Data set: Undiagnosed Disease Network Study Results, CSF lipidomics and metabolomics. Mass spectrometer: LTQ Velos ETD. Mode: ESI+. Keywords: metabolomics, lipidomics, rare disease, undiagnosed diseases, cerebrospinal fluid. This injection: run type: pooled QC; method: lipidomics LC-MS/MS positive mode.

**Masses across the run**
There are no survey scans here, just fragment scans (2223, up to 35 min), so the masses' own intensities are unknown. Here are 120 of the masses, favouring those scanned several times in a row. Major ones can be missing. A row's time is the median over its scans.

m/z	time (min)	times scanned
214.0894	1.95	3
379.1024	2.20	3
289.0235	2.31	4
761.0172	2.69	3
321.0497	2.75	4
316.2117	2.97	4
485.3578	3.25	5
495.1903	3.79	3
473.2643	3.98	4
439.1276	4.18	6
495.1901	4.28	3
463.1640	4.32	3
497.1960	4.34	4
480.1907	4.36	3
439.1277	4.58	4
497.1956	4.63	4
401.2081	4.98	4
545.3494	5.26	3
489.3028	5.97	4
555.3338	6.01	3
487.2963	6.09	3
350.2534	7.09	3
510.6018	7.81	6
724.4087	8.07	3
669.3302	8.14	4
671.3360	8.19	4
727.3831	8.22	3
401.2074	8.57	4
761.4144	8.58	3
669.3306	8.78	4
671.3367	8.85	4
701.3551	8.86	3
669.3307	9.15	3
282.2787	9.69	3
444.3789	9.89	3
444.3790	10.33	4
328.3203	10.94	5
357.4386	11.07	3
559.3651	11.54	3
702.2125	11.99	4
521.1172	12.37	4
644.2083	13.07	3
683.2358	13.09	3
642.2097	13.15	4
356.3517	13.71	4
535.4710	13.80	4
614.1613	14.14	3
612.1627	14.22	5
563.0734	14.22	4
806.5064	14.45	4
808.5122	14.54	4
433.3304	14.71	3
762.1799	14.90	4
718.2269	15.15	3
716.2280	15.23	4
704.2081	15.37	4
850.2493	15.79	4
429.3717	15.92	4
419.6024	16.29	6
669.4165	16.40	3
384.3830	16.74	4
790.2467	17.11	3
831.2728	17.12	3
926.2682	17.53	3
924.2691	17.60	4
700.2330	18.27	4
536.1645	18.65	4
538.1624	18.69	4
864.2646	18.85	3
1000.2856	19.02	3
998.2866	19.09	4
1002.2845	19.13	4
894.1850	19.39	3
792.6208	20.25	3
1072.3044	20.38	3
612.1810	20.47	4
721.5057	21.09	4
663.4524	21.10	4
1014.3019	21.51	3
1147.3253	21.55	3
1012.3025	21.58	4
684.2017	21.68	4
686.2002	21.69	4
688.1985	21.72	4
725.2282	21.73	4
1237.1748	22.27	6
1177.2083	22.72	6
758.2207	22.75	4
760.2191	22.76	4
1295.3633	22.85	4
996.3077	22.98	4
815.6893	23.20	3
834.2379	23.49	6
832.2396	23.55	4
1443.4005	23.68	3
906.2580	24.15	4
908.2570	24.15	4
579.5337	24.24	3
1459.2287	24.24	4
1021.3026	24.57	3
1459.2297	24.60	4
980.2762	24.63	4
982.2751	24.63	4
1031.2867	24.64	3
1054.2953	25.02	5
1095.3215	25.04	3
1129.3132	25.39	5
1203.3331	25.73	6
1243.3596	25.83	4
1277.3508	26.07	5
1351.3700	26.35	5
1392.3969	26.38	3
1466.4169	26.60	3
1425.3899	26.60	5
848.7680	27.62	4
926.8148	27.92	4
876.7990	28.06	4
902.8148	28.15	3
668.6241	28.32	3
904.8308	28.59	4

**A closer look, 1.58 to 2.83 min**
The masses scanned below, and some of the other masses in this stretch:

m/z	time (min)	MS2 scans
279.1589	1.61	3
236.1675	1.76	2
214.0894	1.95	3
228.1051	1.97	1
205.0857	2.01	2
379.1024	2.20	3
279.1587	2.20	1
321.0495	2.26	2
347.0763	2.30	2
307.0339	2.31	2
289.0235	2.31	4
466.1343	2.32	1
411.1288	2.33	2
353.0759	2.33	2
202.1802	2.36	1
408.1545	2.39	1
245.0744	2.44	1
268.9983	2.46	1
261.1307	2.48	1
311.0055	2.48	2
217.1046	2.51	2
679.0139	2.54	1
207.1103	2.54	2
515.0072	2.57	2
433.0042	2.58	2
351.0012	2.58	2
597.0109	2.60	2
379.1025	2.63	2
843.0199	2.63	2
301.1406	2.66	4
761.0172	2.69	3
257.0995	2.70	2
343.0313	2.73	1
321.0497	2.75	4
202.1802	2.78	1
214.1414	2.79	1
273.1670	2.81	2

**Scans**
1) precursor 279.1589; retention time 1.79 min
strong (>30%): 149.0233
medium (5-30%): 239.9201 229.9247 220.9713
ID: Ion C16H23O4+, likely [M+H]+ of C16H22O4; structure open. Class: Benzene and substituted derivatives. This scan alone may not settle the call.
Peak formulas, by exact mass: 149.0233: C8H5O3+
Chance of each structure for C16H22O4 [M+H]+: Diisobutyl phthalate, CC(C)COC(=O)c1ccccc1C(=O)OCC(C)C, p=23%; Dibutyl phthalate, CCCCOC(=O)c1ccccc1C(=O)OCCCC, p=5%; Octyl hydrogen phthalate, CCCCCCCCOC(=O)c1ccccc1C(=O)O, p=5%; other, p=67%

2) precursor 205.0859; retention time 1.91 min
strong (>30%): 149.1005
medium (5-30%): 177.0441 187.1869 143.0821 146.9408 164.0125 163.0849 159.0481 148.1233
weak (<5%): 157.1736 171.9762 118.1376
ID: Tentative composition C12H13O3+. This scan alone may not settle the call. Much of the strong signal is not assigned to this ion.

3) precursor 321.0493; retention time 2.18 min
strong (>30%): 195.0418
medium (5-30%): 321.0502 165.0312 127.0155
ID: Candidate ion formulas, none certain: C8H19O9P2+ 0.79; C14H15ClNaO5+ 0.14. If right, neutral C8H18O9P2, [M+H]+. If C8H19O9P2+: assigned ions: 195.0418 C6H12O5P+, 165.0312 C5H10O4P+, 127.0155 C2H8O4P+.

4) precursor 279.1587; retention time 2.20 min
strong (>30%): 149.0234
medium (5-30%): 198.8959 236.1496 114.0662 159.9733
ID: Ion C16H23O4+, likely [M+H]+ of C16H22O4; structure open. Class: Benzene and substituted derivatives.
Peak formulas, by exact mass: 149.0234: C8H5O3+
Chance of each structure for C16H22O4 [M+H]+: Dibutyl phthalate, CCCCOC(=O)c1ccccc1C(=O)OCCCC, p=17%; Diisobutyl phthalate, CC(C)COC(=O)c1ccccc1C(=O)OCC(C)C, p=7%; Octyl hydrogen phthalate, CCCCCCCCOC(=O)c1ccccc1C(=O)O, p=5%; other, p=71%

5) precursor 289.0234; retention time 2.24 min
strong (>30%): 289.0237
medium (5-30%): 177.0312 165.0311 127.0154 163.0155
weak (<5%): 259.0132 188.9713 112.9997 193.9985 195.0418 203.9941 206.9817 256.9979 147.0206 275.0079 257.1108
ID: [M+H]+ of C7H14O8P2, probably COP1(=O)OCC2(CO1)COP(=O)(OC)OC2.
Peak formulas, by exact mass: 112.9997: CH6O4P+; 127.0154: C2H8O4P+; 147.0206: C5H8O3P+; 163.0155: C5H8O4P+; 165.0311: C5H10O4P+; 177.0312: C6H10O4P+; 188.9713: C2H7O6P2+; 195.0418: C6H12O5P+; 206.9817: C2H9O7P2+; 256.9979: C6H11O7P2+; 259.0132: C6H13O7P2+; 275.0079: C6H13O8P2+; 289.0237: C7H15O8P2+ precursor
Chance of each structure for C7H14O8P2 [M+H]+: COP1(=O)OCC2(CO1)COP(=O)(OC)OC2, p=78%; other, p=22%

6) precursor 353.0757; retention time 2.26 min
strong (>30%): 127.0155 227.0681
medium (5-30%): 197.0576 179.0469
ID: Ion C9H23O10P2+, likely [M+H]+ of C9H22O10P2; structure open.
Peak formulas, by exact mass: 127.0155: C2H8O4P+; 179.0469: C6H12O4P+; 197.0576: C6H14O5P+; 227.0681: C7H16O6P+
Chance of each structure for C9H22O10P2 [M+H]+: COP(=O)(OC)OCC(CO)(CO)COP(=O)(OC)OC (in silico), p=18%; other, p=82%

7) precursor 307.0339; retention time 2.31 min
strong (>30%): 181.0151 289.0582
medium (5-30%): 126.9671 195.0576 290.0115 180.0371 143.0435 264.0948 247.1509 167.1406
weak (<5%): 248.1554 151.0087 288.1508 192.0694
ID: Tentative composition C7H17O9P2+. This ion alone may not settle the call. Much of the strong signal is not assigned to this ion.

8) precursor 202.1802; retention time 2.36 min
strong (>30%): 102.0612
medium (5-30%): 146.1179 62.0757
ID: Tentative composition C11H24NO2+. This scan alone may not settle the call. Much of the strong signal is not assigned to this ion.

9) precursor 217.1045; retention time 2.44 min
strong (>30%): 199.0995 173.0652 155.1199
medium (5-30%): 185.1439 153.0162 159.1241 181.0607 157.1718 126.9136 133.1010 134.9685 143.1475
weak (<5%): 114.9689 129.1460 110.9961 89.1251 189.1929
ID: By mass alone: 133.1010 C10H13+.

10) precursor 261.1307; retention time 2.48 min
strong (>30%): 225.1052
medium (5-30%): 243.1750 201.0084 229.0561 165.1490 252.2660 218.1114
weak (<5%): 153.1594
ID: Tentative composition C10H22NaO6+. This ion alone may not settle the call. Much of the strong signal is not assigned to this ion.

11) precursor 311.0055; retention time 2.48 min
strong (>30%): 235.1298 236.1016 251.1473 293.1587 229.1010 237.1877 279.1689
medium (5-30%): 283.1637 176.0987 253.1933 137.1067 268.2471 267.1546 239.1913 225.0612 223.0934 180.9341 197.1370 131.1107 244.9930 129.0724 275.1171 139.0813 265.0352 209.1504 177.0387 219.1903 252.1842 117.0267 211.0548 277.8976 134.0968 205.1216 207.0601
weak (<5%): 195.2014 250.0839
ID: Tentative composition C7H14NaO8P2+. This ion alone may not settle the call. Much of the strong signal is not assigned to this ion.

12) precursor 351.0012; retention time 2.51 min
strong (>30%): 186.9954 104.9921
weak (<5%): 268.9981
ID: Reads as salt cluster ion (C8H12O8Na5+).

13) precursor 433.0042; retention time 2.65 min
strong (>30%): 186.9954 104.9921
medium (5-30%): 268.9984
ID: Reads as salt cluster ion (C10H15O10Na6+).

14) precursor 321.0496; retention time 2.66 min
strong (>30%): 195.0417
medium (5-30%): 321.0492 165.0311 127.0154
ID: Candidate ion formulas, none certain: C8H19O9P2+ 0.65; C14H15ClNaO5+ 0.12. If right, neutral C8H18O9P2, [M+H]+. If C8H19O9P2+: peaks explained: 195.0417 C6H12O5P+, 165.0311 C5H10O4P+, 127.0154 C2H8O4P+.

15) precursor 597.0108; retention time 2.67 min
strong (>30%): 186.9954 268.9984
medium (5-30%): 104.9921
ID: Reads as salt cluster ion (C14H21O14Na8+).

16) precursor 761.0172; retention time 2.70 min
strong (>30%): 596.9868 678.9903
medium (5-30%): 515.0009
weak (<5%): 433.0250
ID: Reads as salt cluster ion (C18H27O18Na10+). This scan alone may not settle the call.

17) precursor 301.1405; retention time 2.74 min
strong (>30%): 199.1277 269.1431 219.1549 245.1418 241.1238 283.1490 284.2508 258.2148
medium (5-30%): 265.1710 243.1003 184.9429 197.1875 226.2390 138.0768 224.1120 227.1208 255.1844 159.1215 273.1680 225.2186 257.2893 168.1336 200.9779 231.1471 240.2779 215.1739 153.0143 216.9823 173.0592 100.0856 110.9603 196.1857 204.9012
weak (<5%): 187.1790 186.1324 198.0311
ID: Composition C16H22NaO4+; not identified further. This scan alone may not settle the call.

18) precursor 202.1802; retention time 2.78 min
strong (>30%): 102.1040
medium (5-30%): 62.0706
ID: Composition C11H24NO2+; not identified further.

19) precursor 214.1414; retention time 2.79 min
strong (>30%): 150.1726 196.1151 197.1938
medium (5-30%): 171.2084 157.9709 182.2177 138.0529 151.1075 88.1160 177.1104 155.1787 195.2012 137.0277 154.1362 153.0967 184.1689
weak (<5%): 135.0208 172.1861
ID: By mass alone: 151.1075 C5H15N2O3+.

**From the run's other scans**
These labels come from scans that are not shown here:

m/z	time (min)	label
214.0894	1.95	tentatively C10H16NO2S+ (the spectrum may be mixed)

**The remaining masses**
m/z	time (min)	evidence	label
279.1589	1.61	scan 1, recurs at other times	probably C16H22O4 [M+H]+ (perhaps background, or a peak's tail)
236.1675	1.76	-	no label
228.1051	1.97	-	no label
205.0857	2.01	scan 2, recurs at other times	tentatively C12H13O3+ (the spectrum may be mixed) (perhaps background, or a peak's tail)
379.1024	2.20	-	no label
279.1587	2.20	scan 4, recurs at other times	probably C16H22O4 [M+H]+ (perhaps background, or a peak's tail)
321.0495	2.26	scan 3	no label
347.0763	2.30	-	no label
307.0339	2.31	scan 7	tentatively C7H17O9P2+ (the spectrum may be mixed)
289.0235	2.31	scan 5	likely COP1(=O)OCC2(CO1)COP(=O)(OC)OC2, C7H14O8P2 [M+H]+, usually a lab contaminant
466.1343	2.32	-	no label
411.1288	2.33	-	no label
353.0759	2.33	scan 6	probably C9H22O10P2 [M+H]+
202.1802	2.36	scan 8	tentatively C11H24NO2+ (the spectrum may be mixed)
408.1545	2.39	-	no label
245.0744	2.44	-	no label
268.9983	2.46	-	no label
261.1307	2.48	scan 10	tentatively C10H22NaO6+ (the spectrum may be mixed)
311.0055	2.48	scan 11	tentatively C7H14NaO8P2+ (the spectrum may be mixed)
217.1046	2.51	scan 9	no label
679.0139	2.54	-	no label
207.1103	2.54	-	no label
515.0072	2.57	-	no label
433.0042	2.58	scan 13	probably a salt cluster ion
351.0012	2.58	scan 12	probably a salt cluster ion
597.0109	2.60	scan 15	probably a salt cluster ion
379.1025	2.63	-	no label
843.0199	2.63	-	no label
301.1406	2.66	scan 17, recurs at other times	probably C16H22NaO4+ (perhaps background, or a peak's tail)
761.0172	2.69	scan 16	probably a salt cluster ion
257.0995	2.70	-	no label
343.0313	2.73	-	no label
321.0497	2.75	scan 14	no label
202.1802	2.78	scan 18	C11H24NO2+
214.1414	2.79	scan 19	no label
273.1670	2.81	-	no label